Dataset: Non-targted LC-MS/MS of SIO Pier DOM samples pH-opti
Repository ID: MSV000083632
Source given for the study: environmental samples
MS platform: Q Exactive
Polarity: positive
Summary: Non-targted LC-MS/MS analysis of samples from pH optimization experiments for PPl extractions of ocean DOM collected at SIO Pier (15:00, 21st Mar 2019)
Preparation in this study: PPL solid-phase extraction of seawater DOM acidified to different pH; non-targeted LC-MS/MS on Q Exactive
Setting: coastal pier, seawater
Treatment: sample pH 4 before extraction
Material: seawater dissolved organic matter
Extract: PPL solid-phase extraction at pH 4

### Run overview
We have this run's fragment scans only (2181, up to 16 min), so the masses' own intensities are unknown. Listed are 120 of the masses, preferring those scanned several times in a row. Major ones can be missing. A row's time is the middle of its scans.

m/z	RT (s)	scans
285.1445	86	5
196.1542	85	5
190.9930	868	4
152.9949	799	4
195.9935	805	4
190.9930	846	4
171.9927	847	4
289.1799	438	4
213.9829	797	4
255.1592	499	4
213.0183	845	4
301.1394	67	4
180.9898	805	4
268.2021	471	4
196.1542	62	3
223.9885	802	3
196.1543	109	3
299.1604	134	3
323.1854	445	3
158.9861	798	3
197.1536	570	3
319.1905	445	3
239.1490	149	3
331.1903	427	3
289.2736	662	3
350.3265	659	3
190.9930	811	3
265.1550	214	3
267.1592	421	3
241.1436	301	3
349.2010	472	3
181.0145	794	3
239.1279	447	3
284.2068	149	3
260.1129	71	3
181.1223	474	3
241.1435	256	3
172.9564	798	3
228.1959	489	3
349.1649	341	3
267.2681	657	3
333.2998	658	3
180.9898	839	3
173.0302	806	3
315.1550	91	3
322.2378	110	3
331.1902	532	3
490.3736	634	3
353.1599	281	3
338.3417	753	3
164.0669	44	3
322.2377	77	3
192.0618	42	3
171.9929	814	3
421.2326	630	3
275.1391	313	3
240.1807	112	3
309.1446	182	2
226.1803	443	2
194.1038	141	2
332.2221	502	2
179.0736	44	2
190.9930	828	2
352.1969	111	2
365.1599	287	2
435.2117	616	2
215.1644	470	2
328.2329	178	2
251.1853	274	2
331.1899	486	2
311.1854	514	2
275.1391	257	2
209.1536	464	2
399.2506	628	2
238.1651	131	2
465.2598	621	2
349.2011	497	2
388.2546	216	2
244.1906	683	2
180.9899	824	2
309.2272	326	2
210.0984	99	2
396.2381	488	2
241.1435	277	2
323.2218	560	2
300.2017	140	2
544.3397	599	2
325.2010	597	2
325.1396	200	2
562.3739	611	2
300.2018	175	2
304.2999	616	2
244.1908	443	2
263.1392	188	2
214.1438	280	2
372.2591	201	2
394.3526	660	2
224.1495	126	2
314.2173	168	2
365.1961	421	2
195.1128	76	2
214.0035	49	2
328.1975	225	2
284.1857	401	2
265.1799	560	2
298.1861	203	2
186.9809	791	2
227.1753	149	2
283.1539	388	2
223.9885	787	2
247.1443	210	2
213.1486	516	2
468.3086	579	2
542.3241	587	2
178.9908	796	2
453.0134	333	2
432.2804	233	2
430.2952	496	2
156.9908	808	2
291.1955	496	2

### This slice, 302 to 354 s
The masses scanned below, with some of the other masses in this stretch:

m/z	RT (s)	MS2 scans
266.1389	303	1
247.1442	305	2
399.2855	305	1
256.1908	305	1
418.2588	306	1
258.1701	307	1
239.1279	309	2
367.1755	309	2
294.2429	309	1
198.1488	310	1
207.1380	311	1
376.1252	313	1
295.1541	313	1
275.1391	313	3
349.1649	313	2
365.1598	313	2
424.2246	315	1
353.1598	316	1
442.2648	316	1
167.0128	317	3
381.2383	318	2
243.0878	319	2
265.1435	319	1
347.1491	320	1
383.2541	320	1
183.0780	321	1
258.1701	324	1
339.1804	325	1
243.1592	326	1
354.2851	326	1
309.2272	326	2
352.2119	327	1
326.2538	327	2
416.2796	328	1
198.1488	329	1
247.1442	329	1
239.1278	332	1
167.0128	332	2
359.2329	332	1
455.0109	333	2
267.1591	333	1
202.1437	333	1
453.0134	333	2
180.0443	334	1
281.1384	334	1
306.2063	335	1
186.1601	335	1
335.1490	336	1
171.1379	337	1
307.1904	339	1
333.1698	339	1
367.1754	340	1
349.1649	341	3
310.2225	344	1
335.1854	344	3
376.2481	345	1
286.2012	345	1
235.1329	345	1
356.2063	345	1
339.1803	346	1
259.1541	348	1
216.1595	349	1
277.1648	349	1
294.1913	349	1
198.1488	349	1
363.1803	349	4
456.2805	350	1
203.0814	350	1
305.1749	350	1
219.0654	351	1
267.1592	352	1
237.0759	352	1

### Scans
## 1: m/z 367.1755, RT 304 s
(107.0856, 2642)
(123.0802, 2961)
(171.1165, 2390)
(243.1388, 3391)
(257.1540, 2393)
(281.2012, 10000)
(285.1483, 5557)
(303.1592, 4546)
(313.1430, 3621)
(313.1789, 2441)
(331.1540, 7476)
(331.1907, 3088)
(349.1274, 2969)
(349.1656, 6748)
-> C19H27O7+; most likely C19H26O7 as [M+H]+. No structure assigned. Estimated probability 0.92.
Fragment ions: m/z 107.0856 C8H11+; m/z 123.0802 C8H11O+; m/z 171.1165 C13H15+; m/z 243.1388 C16H19O2+; m/z 257.1540 C17H21O2+; m/z 285.1483 C18H21O3+; m/z 303.1592 C18H23O4+ (CH2O2 + H2O lost); m/z 313.1430 C19H21O4+ (3 H2O lost); m/z 331.1540 C19H23O5+ (2 H2O lost)

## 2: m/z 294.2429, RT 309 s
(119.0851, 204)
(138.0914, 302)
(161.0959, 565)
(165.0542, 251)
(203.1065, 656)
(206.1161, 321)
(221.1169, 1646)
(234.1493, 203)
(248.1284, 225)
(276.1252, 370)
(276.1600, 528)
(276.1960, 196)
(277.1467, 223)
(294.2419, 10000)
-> Tentative composition C18H32NO2+. This ion alone may not settle the call.

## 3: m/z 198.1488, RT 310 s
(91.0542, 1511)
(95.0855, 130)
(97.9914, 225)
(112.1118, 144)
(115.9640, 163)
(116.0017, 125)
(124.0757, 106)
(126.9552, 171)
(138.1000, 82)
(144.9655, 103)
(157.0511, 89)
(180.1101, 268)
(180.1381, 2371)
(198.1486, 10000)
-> Composition C11H20NO2+; not identified further. Estimated probability 0.99.
Fragment ions: m/z 91.0542 C7H7+; m/z 95.0855 C7H11+; m/z 112.1118 C7H14N+ (C4H6O2 lost); m/z 124.0757 C7H10NO+ (C4H10O lost); m/z 180.1381 C11H18NO+ (H2O lost); m/z 198.1486 C11H20NO2+ precursor

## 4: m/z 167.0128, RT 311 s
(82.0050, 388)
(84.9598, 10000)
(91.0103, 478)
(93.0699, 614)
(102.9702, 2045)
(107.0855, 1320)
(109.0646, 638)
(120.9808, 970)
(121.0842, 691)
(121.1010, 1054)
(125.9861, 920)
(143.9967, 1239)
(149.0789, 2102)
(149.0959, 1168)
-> Likely inorganic or metal-containing ion. A better scan would help confirm this. Estimated probability 0.78.

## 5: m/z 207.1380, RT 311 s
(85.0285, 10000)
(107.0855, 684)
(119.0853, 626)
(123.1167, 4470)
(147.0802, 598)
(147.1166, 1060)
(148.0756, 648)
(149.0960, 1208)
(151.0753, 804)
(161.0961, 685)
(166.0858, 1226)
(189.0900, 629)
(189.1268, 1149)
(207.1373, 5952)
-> Composition C13H19O2+; not identified further. Estimated probability 1.00.
Fragment ions: m/z 85.0285 C4H5O2+; m/z 107.0855 C8H11+; m/z 119.0853 C9H11+ (C4H8O2 lost); m/z 123.1167 C9H15+ (C4H4O2 lost); m/z 147.0802 C10H11O+ (C3H8O lost); m/z 147.1166 C11H15+ (C2H4O2 lost); m/z 149.0960 C10H13O+ (C3H6O lost); m/z 151.0753 C9H11O2+ (C4H8 lost); m/z 161.0961 C11H13O+ (C2H6O lost); m/z 189.1268 C13H17O+ (H2O lost); m/z 207.1373 C13H19O2+ precursor

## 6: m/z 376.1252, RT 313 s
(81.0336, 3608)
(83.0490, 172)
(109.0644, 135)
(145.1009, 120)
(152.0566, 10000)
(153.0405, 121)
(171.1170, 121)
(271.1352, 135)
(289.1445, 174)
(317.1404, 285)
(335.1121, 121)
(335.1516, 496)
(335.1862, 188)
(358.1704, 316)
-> By mass alone: 81.0336 C5H5O+.

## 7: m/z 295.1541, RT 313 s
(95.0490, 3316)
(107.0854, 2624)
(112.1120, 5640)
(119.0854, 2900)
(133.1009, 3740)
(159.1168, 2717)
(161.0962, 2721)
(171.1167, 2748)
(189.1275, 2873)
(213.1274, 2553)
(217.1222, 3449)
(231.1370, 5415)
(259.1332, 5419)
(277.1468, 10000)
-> Mass differences fit 2 H2O to 259.1332, CH2O2 + H2O to 231.1370, C6H10O5 to 133.1009. By mass alone: 171.1167 C13H15+, 159.1168 C12H15+, 133.1009 C10H13+, 119.0854 C9H11+, 112.1120 C7H14N+, 107.0854 C8H11+, 95.0490 C6H7O+.

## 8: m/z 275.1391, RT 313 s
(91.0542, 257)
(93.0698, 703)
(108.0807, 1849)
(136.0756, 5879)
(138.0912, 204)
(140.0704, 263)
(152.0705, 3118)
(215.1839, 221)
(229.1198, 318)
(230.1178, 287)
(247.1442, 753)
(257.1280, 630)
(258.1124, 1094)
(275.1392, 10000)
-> C15H19N2O3+; most likely C15H18N2O3 as [M+H]+. No structure assigned. Estimated probability 0.97.
Fragment ions: m/z 91.0542 C7H7+; m/z 93.0698 C7H9+; m/z 108.0807 C7H10N+; m/z 136.0756 C8H10NO+; m/z 140.0704 C7H10NO2+; m/z 152.0705 C8H10NO2+; m/z 230.1178 C14H16NO2+ (CH3NO lost); m/z 247.1442 C14H19N2O2+ (CO lost); m/z 257.1280 C15H17N2O2+ (H2O lost); m/z 258.1124 C15H16NO3+ (NH3 lost); m/z 275.1392 C15H19N2O3+ precursor

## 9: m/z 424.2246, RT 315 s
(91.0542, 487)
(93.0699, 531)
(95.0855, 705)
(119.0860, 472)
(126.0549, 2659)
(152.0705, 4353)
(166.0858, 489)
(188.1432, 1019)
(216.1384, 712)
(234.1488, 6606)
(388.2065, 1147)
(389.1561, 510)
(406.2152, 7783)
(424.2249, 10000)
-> C23H35ClNO4+; most likely C23H34ClNO4 as [M+H]+. No structure assigned. Estimated probability 0.88.
Fragment ions: m/z 91.0542 C7H7+; m/z 93.0699 C7H9+; m/z 95.0855 C7H11+; m/z 119.0860 C9H11+; m/z 126.0549 C6H8NO2+; m/z 152.0705 C8H10NO2+; m/z 166.0858 C9H12NO2+; m/z 188.1432 C13H18N+; m/z 216.1384 C14H18NO+; m/z 234.1488 C14H20NO2+; m/z 406.2152 C23H33ClNO3+ (H2O lost); m/z 424.2249 C23H35ClNO4+ precursor

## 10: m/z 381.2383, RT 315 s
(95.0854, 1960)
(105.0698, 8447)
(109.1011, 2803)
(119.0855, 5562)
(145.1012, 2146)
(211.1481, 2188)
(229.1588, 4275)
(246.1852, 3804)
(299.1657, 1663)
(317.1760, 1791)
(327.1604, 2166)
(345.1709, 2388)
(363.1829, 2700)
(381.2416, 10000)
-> Ranked ion formulas (unconfirmed): C20H33N2O5+, score 0.23. By mass alone: 145.1012 C11H13+, 119.0855 C9H11+, 109.1011 C8H13+, 105.0698 C8H9+, 95.0854 C7H11+.

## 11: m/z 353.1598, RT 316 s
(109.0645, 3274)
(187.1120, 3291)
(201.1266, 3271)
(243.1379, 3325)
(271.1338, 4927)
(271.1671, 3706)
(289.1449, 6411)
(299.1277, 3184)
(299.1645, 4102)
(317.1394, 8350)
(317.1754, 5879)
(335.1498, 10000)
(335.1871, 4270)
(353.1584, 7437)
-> Composition C18H25O7+; not identified further. Estimated probability 0.96.
Fragment ions: m/z 109.0645 C7H9O+; m/z 187.1120 C13H15O+; m/z 201.1266 C14H17O+; m/z 243.1379 C16H19O2+; m/z 299.1277 C18H19O4+ (3 H2O lost); m/z 353.1584 C18H25O7+ precursor

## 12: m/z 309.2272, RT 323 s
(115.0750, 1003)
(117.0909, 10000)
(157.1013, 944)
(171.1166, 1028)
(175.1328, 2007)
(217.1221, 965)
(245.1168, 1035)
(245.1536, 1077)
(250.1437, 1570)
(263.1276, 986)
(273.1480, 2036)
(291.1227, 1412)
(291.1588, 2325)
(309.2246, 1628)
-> Tentative composition C15H33O6+. Estimated probability 0.58.
Fragment ions: m/z 115.0750 C6H11O2+; m/z 117.0909 C6H13O2+; m/z 157.1013 C12H13+; m/z 175.1328 C9H19O3+; m/z 309.2246 C15H33O6+ precursor
Ranked candidates for C15H32O6 [M+H]+: PPG (5), CC(O)COC(C)COC(C)COC(C)COC(C)CO 0.14; none of these 0.86

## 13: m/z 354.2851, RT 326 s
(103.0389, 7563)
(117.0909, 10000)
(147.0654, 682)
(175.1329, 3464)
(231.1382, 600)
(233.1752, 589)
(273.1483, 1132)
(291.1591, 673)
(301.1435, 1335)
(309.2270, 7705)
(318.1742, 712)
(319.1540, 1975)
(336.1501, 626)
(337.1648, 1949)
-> C17H40NO6+; most likely C17H36O6 as [M+NH4]+. No structure assigned. Estimated probability 0.89.
Fragment ions: m/z 103.0389 C4H7O3+; m/z 117.0909 C6H13O2+; m/z 147.0654 C6H11O4+; m/z 175.1329 C9H19O3+; m/z 309.2270 C15H33O6+ (C2H7N lost)
Ranked candidates for C17H36O6 [M+NH4]+: CCOCC(C)OCC(C)OCC(C)OCC(C)OCC(C)O 0.10; CCOC(C)COC(C)COC(C)COC(C)COC(C)CO 0.06; none of these 0.84

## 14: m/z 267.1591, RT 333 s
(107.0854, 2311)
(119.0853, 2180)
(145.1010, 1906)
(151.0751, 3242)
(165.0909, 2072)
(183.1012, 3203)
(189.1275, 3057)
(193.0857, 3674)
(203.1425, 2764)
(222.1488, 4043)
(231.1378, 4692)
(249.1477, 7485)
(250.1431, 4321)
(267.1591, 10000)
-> C15H23O4+; most likely C15H22O4 as [M+H]+. No structure assigned. Estimated probability 0.89.
Fragment ions: m/z 107.0854 C8H11+; m/z 119.0853 C9H11+; m/z 145.1010 C11H13+; m/z 151.0751 C9H11O2+; m/z 165.0909 C10H13O2+; m/z 183.1012 C10H15O3+ (C5H8O lost); m/z 189.1275 C13H17O+ (C2H6O3 lost); m/z 193.0857 C11H13O3+ (C4H10O lost); m/z 203.1425 C14H19O+ (CH2O2 + H2O lost); m/z 231.1378 C15H19O2+ (2 H2O lost); m/z 249.1477 C15H21O3+ (H2O lost); m/z 267.1591 C15H23O4+ precursor

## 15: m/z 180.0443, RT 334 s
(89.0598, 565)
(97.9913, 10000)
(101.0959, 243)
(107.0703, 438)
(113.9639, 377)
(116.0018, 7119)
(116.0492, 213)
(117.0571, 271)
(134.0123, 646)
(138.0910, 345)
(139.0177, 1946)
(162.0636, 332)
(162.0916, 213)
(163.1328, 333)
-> Reads as calcium adduct ion (CaC6H10N3O+). Estimated probability 0.90.

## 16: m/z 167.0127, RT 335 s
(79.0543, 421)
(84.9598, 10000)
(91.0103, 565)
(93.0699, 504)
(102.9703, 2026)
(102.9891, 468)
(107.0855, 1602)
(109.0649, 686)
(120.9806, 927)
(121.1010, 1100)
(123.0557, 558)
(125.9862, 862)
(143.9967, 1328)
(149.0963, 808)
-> Reads as calcium adduct ion (CaC5H7N2O2+). Estimated probability 0.54.

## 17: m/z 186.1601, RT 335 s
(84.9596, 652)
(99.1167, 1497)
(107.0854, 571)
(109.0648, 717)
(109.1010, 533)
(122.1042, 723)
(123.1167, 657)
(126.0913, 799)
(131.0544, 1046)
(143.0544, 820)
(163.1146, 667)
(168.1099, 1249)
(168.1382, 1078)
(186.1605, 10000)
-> By mass alone: 126.0913 C7H12NO+, 109.1010 C8H13+, 99.1167 C7H15+.

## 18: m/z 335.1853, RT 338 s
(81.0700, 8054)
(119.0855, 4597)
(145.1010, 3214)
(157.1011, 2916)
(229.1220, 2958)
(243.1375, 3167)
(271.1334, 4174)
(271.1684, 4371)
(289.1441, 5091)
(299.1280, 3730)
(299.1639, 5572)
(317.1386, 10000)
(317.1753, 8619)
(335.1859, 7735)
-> Composition C19H27O5+; not identified further. Estimated probability 1.00.
Fragment ions: m/z 81.0700 C6H9+; m/z 119.0855 C9H11+; m/z 145.1010 C11H13+; m/z 157.1011 C12H13+; m/z 229.1220 C15H17O2+; m/z 243.1375 C16H19O2+ (C3H8O3 lost); m/z 271.1334 C17H19O3+; m/z 271.1684 C18H23O2+ (CH2O2 + H2O lost); m/z 289.1441 C17H21O4+ (C2H6O lost); m/z 299.1639 C19H23O3+ (2 H2O lost); m/z 317.1753 C19H25O4+ (H2O lost); m/z 335.1859 C19H27O5+ precursor

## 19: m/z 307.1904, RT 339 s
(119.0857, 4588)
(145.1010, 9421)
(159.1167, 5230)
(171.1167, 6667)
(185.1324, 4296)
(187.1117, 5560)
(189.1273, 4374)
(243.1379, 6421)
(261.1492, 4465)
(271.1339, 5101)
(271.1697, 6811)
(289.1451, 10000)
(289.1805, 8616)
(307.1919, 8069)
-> Composition C18H27O4+; not identified further. Estimated probability 1.00.
Fragment ions: m/z 119.0857 C9H11+; m/z 145.1010 C11H13+; m/z 159.1167 C12H15+; m/z 171.1167 C13H15+; m/z 185.1324 C14H17+; m/z 187.1117 C13H15O+; m/z 189.1273 C13H17O+; m/z 243.1379 C16H19O2+; m/z 261.1492 C16H21O3+ (C2H6O lost); m/z 271.1697 C18H23O2+ (2 H2O lost); m/z 289.1805 C18H25O3+ (H2O lost); m/z 307.1919 C18H27O4+ precursor

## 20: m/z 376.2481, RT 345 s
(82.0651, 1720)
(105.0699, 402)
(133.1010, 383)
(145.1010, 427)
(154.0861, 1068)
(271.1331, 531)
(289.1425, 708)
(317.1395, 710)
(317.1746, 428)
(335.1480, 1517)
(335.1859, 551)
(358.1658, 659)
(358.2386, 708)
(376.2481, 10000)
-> Composition C22H34NO4+; not identified further. Estimated probability 0.93.
Fragment ions: m/z 82.0651 C5H8N+; m/z 105.0699 C8H9+; m/z 133.1010 C10H13+; m/z 145.1010 C11H13+; m/z 154.0861 C8H12NO2+; m/z 289.1425 C17H21O4+ (C5H13N lost); m/z 317.1746 C19H25O4+ (C3H9N lost); m/z 376.2481 C22H34NO4+ precursor

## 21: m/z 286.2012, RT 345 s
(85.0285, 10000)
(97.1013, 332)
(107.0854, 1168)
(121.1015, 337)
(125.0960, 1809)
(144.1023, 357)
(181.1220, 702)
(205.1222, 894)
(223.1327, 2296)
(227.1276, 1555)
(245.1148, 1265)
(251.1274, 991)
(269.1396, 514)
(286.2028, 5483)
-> CAR 8:1, C15H27NO4, [M+H]+; acylcarnitine by its class-specific fragments.
Fragment ions: m/z 85.0285 C4H5O2+; m/z 107.0854 C8H11+; m/z 125.0960 C8H13O+; m/z 181.1220 C11H17O2+; m/z 205.1222 C13H17O2+; m/z 223.1327 C13H19O3+; m/z 227.1276 C12H19O4+ (C3H9N lost); m/z 286.2028 C15H28NO4+ precursor

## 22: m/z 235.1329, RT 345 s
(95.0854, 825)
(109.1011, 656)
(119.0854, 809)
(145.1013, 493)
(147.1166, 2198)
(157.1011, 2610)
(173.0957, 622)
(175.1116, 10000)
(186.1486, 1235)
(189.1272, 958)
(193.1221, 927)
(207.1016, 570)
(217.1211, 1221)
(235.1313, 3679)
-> Composition C14H19O3+; not identified further. Estimated probability 0.99.
Fragment ions: m/z 95.0854 C7H11+; m/z 109.1011 C8H13+; m/z 119.0854 C9H11+; m/z 145.1013 C11H13+ (C3H6O3 lost); m/z 147.1166 C11H15+ (C3H4O3 lost); m/z 157.1011 C12H13+ (C2H6O3 lost); m/z 173.0957 C12H13O+ (C2H6O2 lost); m/z 175.1116 C12H15O+ (C2H4O2 lost); m/z 189.1272 C13H17O+ (CH2O2 lost); m/z 193.1221 C12H17O2+ (C2H2O lost); m/z 207.1016 C12H15O3+ (C2H4 lost); m/z 235.1313 C14H19O3+ precursor

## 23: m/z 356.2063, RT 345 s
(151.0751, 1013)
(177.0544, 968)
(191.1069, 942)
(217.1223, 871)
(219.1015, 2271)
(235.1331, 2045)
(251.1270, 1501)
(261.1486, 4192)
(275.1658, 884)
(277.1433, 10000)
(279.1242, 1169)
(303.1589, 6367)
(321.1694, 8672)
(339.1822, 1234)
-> C18H30NO6+; most likely C18H26O6 as [M+NH4]+. No structure assigned. Estimated probability 0.91.
Fragment ions: m/z 151.0751 C9H11O2+; m/z 177.0544 C10H9O3+; m/z 191.1069 C12H15O2+; m/z 235.1331 C14H19O3+; m/z 251.1270 C14H19O4+; m/z 261.1486 C16H21O3+; m/z 277.1433 C16H21O4+; m/z 303.1589 C18H23O4+ (2 H2O + NH3 lost); m/z 321.1694 C18H25O5+ (H2O + NH3 lost)

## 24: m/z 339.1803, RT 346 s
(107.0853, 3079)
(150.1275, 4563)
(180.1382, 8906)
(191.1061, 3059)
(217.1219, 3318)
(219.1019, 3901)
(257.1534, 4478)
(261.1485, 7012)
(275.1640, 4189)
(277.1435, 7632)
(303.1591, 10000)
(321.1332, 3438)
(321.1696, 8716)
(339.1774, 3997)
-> Comes out with scan 23, and together they fit one molecule, C18H26O6, as [M+NH4]+ there and [M+H]+ here. The ion is then C18H27O6+.
Fragment ions: m/z 107.0853 C8H11+; m/z 191.1061 C12H15O2+; m/z 217.1219 C14H17O2+; m/z 219.1019 C13H15O3+; m/z 257.1534 C17H21O2+; m/z 261.1485 C16H21O3+ (C2H6O3 lost); m/z 275.1640 C17H23O3+ (CH2O2 + H2O lost); m/z 277.1435 C16H21O4+ (C2H6O2 lost); m/z 303.1591 C18H23O4+ (2 H2O lost); m/z 321.1696 C18H25O5+ (H2O lost); m/z 339.1774 C18H27O6+ precursor

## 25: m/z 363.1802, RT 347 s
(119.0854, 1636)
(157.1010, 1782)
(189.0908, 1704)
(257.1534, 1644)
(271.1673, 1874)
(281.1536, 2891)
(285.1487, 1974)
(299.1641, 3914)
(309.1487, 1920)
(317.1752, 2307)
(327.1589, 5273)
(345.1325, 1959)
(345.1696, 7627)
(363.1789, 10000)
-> C20H27O6+; most likely C20H26O6 as [M+H]+. No structure assigned. Estimated probability 0.84.
Fragment ions: m/z 119.0854 C9H11+; m/z 157.1010 C12H13+; m/z 189.0908 C12H13O2+; m/z 257.1534 C17H21O2+; m/z 281.1536 C19H21O2+; m/z 285.1487 C18H21O3+ (C2H6O3 lost); m/z 299.1641 C19H23O3+ (CH2O2 + H2O lost); m/z 309.1487 C20H21O3+ (3 H2O lost); m/z 317.1752 C19H25O4+ (CH2O2 lost); m/z 327.1589 C20H23O4+ (2 H2O lost); m/z 345.1696 C20H25O5+ (H2O lost); m/z 363.1789 C20H27O6+ precursor

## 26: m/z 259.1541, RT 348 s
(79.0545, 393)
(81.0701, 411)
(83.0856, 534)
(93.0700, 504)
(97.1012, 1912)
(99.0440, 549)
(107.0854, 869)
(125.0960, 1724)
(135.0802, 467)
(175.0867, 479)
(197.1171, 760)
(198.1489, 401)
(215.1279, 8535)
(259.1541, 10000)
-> Composition C13H23O5+; not identified further. Estimated probability 0.91.
Fragment ions: m/z 79.0545 C6H7+; m/z 81.0701 C6H9+; m/z 83.0856 C6H11+; m/z 93.0700 C7H9+; m/z 97.1012 C7H13+; m/z 99.0440 C5H7O2+; m/z 107.0854 C8H11+; m/z 125.0960 C8H13O+; m/z 135.0802 C9H11O+; m/z 197.1171 C11H17O3+ (C2H6O2 lost); m/z 215.1279 C11H19O4+ (C2H4O lost); m/z 259.1541 C13H23O5+ precursor

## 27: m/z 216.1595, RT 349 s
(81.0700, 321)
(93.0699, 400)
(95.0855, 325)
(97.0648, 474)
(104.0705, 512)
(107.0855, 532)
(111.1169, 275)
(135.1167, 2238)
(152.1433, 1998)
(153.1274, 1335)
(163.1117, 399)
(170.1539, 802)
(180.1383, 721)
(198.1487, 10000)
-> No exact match. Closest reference: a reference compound, CCCC(C)CC(CN)CC(=O)O ([M+H]+ 188.1645), shifted by +27.9949 (+CO). Likely C11H21NO3, observed as [M+H]+. The scaffold is a hypothesis.
Fragment ions: m/z 81.0700 C6H9+; m/z 93.0699 C7H9+; m/z 95.0855 C7H11+; m/z 97.0648 C6H9O+; m/z 107.0855 C8H11+; m/z 111.1169 C8H15+; m/z 135.1167 C10H15+; m/z 152.1433 C10H18N+ (CH2O2 + H2O lost); m/z 153.1274 C10H17O+ (CH5NO2 lost); m/z 163.1117 C11H15O+ (2 H2O + NH3 lost); m/z 170.1539 C10H20NO+ (CH2O2 lost); m/z 180.1383 C11H18NO+ (2 H2O lost); m/z 198.1487 C11H20NO2+ (H2O lost)

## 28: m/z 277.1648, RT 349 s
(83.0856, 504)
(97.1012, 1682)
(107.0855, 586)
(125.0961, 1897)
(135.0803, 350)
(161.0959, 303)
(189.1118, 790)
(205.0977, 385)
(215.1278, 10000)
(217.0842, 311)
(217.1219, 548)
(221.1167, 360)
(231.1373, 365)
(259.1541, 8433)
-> [M+H]+ of C13H24O6; a weak lead is bis(2-hydroxyethyl) nonanedioate, O=C(CCCCCCCC(=O)OCCO)OCCO or something close to it. Estimated probability 0.52.
Fragment ions: m/z 83.0856 C6H11+; m/z 97.1012 C7H13+; m/z 107.0855 C8H11+; m/z 125.0961 C8H13O+; m/z 189.1118 C9H17O4+ (C4H8O2 lost); m/z 215.1278 C11H19O4+ (C2H6O2 lost); m/z 259.1541 C13H23O5+ (H2O lost)
Ranked candidates for C13H24O6 [M+H]+: bis(2-hydroxyethyl) nonanedioate, O=C(CCCCCCCC(=O)OCCO)OCCO 0.30; 9-[2-(2-hydroxyethoxy)ethoxy]-9-oxononanoic acid, O=C(O)CCCCCCCC(=O)OCCOCCO 0.10; none of these 0.60

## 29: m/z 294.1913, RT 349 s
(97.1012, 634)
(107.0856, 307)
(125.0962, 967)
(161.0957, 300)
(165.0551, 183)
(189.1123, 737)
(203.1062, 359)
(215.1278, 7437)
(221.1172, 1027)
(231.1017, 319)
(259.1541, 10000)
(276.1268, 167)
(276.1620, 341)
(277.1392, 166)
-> Comes out with scan 28, and the two masses fit one molecule, C13H24O6, as [M+H]+ there and [M+NH4]+ here. That would make the ion C13H28NO6+.
Fragment ions: m/z 97.1012 C7H13+; m/z 125.0962 C8H13O+; m/z 189.1123 C9H17O4+; m/z 215.1278 C11H19O4+; m/z 259.1541 C13H23O5+ (H2O + NH3 lost)
Ranked candidates for C13H24O6 [M+NH4]+: bis(2-hydroxyethyl) nonanedioate, O=C(CCCCCCCC(=O)OCCO)OCCO 0.43; 9-[2-(2-hydroxyethoxy)ethoxy]-9-oxononanoic acid, O=C(O)CCCCCCCC(=O)OCCOCCO 0.18; bis(2-hydroxyethyl) 2,2-di(propan-2-yl)propanedioate, CC(C)C(C(=O)OCCO)(C(=O)OCCO)C(C)C 0.07; none of these 0.32

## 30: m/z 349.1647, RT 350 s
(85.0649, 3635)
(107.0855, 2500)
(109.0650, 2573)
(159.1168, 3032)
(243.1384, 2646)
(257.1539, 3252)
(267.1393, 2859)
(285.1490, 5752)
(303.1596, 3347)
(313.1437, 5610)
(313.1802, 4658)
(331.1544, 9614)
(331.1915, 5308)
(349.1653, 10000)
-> C19H25O6+; most likely C19H24O6 as [M+H]+. No structure assigned. Estimated probability 0.85.
Fragment ions: m/z 85.0649 C5H9O+; m/z 107.0855 C8H11+; m/z 109.0650 C7H9O+; m/z 159.1168 C12H15+; m/z 243.1384 C16H19O2+; m/z 257.1539 C17H21O2+ (C2H4O4 lost); m/z 285.1490 C18H21O3+ (CH2O2 + H2O lost); m/z 303.1596 C18H23O4+ (CH2O2 lost); m/z 313.1437 C19H21O4+ (2 H2O lost); m/z 331.1544 C19H23O5+ (H2O lost); m/z 349.1653 C19H25O6+ precursor

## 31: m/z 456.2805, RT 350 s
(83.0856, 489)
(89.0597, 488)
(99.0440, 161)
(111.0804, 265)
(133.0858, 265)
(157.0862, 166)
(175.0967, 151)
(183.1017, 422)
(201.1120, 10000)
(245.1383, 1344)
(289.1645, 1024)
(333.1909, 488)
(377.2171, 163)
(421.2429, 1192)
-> C20H42NO10+; most likely C20H38O10 as [M+NH4]+. No structure assigned. Estimated probability 0.99.
Fragment ions: m/z 83.0856 C6H11+; m/z 89.0597 C4H9O2+; m/z 183.1017 C10H15O3+; m/z 201.1120 C10H17O4+; m/z 245.1383 C12H21O5+; m/z 421.2429 C20H37O9+ (H2O + NH3 lost)
Ranked candidates for C20H38O10 [M+NH4]+: O=C(O)CCCCCCC(=O)OCCOCCOCCOCCOCCOCCO (in silico) 0.18; none of these 0.82

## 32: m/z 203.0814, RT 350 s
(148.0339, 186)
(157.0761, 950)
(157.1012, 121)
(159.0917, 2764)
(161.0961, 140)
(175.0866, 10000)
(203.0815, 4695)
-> C11H11N2O2+; most likely C11H10N2O2 as [M+H]+. No structure assigned. Estimated probability 0.97.
Fragment ions: m/z 157.0761 C10H9N2+ (CH2O2 lost); m/z 159.0917 C10H11N2+ (CO2 lost); m/z 175.0866 C10H11N2O+ (CO lost); m/z 203.0815 C11H11N2O2+ precursor
Ranked candidates for C11H10N2O2 [M+H]+: 6,7-dimethylquinoxaline-2-carboxylic acid, Cc1cc2ncc(C(=O)O)nc2cc1C 0.29; none of these 0.71

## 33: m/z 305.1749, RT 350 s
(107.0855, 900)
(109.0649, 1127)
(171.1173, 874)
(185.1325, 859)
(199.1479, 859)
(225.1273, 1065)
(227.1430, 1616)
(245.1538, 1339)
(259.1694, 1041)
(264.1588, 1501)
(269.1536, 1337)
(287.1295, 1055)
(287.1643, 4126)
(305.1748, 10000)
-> Composition C18H25O4+; not identified further. Estimated probability 1.00.
Fragment ions: m/z 107.0855 C8H11+; m/z 109.0649 C7H9O+; m/z 171.1173 C13H15+; m/z 185.1325 C14H17+; m/z 199.1479 C15H19+; m/z 225.1273 C16H17O+; m/z 227.1430 C16H19O+ (C2H6O3 lost); m/z 245.1538 C16H21O2+ (C2H4O2 lost); m/z 259.1694 C17H23O2+ (CH2O2 lost); m/z 269.1536 C18H21O2+ (2 H2O lost); m/z 287.1643 C18H23O3+ (H2O lost); m/z 305.1748 C18H25O4+ precursor

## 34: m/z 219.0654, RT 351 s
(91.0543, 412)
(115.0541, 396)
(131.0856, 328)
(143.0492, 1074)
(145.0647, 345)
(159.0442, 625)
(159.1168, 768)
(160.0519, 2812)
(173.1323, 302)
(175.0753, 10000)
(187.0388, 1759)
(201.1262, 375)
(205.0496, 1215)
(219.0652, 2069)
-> Composition C12H11O4+; not identified further. Estimated probability 1.00.
Fragment ions: m/z 91.0543 C7H7+; m/z 143.0492 C10H7O+ (C2H4O3 lost); m/z 159.0442 C10H7O2+ (C2H4O2 lost); m/z 160.0519 C10H8O2+•; m/z 175.0753 C11H11O2+ (CO2 lost); m/z 187.0388 C11H7O3+ (CH4O lost); m/z 205.0496 C11H9O4+ (CH2 lost); m/z 219.0652 C12H11O4+ precursor

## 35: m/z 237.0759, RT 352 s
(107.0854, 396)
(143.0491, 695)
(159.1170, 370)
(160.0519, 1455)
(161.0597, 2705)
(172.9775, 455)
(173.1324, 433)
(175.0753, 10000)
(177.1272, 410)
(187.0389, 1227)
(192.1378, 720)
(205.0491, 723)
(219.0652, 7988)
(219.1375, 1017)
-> C12H13O5+; most likely C12H12O5 as [M+H]+. No structure assigned. Estimated probability 0.87.
Fragment ions: m/z 143.0491 C10H7O+ (C2H6O4 lost); m/z 160.0519 C10H8O2+•; m/z 161.0597 C10H9O2+ (C2H4O3 lost); m/z 175.0753 C11H11O2+ (CH2O3 lost); m/z 187.0389 C11H7O3+; m/z 205.0491 C11H9O4+ (CH4O lost); m/z 219.0652 C12H11O4+ (H2O lost)

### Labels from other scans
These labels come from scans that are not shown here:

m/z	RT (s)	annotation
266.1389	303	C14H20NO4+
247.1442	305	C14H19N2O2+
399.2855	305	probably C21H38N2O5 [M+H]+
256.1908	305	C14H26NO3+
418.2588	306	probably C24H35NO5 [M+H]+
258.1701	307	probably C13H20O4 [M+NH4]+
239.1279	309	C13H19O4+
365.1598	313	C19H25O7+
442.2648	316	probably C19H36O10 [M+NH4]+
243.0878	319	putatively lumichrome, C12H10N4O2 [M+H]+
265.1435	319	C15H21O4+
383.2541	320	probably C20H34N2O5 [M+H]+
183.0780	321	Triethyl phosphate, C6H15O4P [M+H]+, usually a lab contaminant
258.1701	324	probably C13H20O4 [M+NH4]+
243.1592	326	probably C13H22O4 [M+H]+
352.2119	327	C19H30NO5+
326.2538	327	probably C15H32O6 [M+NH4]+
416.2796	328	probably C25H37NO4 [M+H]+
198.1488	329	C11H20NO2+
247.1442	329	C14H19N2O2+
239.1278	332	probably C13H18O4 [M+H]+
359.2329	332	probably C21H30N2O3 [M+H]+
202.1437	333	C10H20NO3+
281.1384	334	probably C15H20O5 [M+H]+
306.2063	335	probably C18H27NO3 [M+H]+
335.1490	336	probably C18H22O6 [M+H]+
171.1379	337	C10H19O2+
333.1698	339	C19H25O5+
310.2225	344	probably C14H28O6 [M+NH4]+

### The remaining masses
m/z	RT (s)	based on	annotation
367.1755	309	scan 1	probably C19H26O7 [M+H]+
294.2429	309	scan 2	tentatively C18H32NO2+
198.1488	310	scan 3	C11H20NO2+
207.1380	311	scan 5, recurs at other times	C13H19O2+ (perhaps background, or a peak's tail)
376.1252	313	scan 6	unknown
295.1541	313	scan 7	unknown
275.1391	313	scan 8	probably C15H18N2O3 [M+H]+
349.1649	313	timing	probably [M+H-H2O]+ of the molecule that gives 367.1755 (C19H26O7)
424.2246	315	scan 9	probably C23H34ClNO4 [M+H]+
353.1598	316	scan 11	C18H25O7+
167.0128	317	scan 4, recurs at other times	probably an inorganic or metal-containing ion (perhaps background, or a peak's tail)
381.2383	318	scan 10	unknown
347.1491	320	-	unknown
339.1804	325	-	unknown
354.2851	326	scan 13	probably C17H36O6 [M+NH4]+
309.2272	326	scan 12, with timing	probably [M+H]+ of the molecule that gives 326.2538 (C15H32O6)
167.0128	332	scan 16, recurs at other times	probably a calcium adduct ion (perhaps background, or a peak's tail)
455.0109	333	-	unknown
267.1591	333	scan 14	probably C15H22O4 [M+H]+
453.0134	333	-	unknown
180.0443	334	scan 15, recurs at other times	probably a calcium adduct ion (perhaps background, or a peak's tail)
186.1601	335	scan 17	unknown
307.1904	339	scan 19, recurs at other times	C18H27O4+ (perhaps background, or a peak's tail)
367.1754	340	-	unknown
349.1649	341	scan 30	probably C19H24O6 [M+H]+
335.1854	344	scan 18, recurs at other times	C19H27O5+ (perhaps background, or a peak's tail)
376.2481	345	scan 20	C22H34NO4+
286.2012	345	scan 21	CAR 8:1, C15H27NO4 [M+H]+
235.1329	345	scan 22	C14H19O3+
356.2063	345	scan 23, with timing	probably [M+NH4]+ of the molecule that gives 339.1803 (C18H26O6)
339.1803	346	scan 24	probably C18H26O6 [M+H]+
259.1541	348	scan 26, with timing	probably [M+H-H2O]+ of the molecule that gives 277.1648 (tentatively bis(2-hydroxyethyl) nonanedioate or an isomer), usually a lab contaminant
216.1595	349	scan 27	probably C11H21NO3 [M+H]+
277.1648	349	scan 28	tentatively bis(2-hydroxyethyl) nonanedioate or an isomer, C13H24O6 [M+H]+, usually a lab contaminant
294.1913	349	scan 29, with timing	probably [M+NH4]+ of the molecule that gives 277.1648 (tentatively bis(2-hydroxyethyl) nonanedioate or an isomer), usually a lab contaminant
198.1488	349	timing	probably [M+H-H2O]+ of the molecule that gives 216.1595 (C11H21NO3)
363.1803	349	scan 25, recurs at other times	probably C20H26O6 [M+H]+ (perhaps background, or a peak's tail)
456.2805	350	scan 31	probably C20H38O10 [M+NH4]+, in a PEG-type series, so probably a contaminant
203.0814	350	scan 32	probably C11H10N2O2 [M+H]+
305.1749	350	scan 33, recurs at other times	C18H25O4+ (perhaps background, or a peak's tail)
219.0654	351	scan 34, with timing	probably [M+H-H2O]+ of the molecule that gives 237.0759 (C12H12O5)
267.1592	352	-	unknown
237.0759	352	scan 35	probably C12H12O5 [M+H]+

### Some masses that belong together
- At 309 s, 2 masses probably come from one molecule, C19H26O7: 367.1755 [M+H]+ and 349.1649 [M+H-H2O]+.
- At 327 s, 2 masses probably come from one molecule, C15H32O6: 326.2538 [M+NH4]+ and 309.2272 [M+H]+.
- At 346 s, 2 masses probably come from one molecule, C18H26O6: 339.1803 [M+H]+ and 356.2063 [M+NH4]+.
- At 349 s, 2 masses probably come from one molecule, C11H21NO3: 216.1595 [M+H]+ and 198.1488 [M+H-H2O]+.
- At 349 s, 3 masses probably come from one molecule, tentatively bis(2-hydroxyethyl) nonanedioate or an isomer (C13H24O6), usually a lab contaminant: 277.1648 [M+H]+, 294.1913 [M+NH4]+ and 259.1541 [M+H-H2O]+.
- At 352 s, 2 masses probably come from one molecule, C12H12O5: 237.0759 [M+H]+ and 219.0654 [M+H-H2O]+.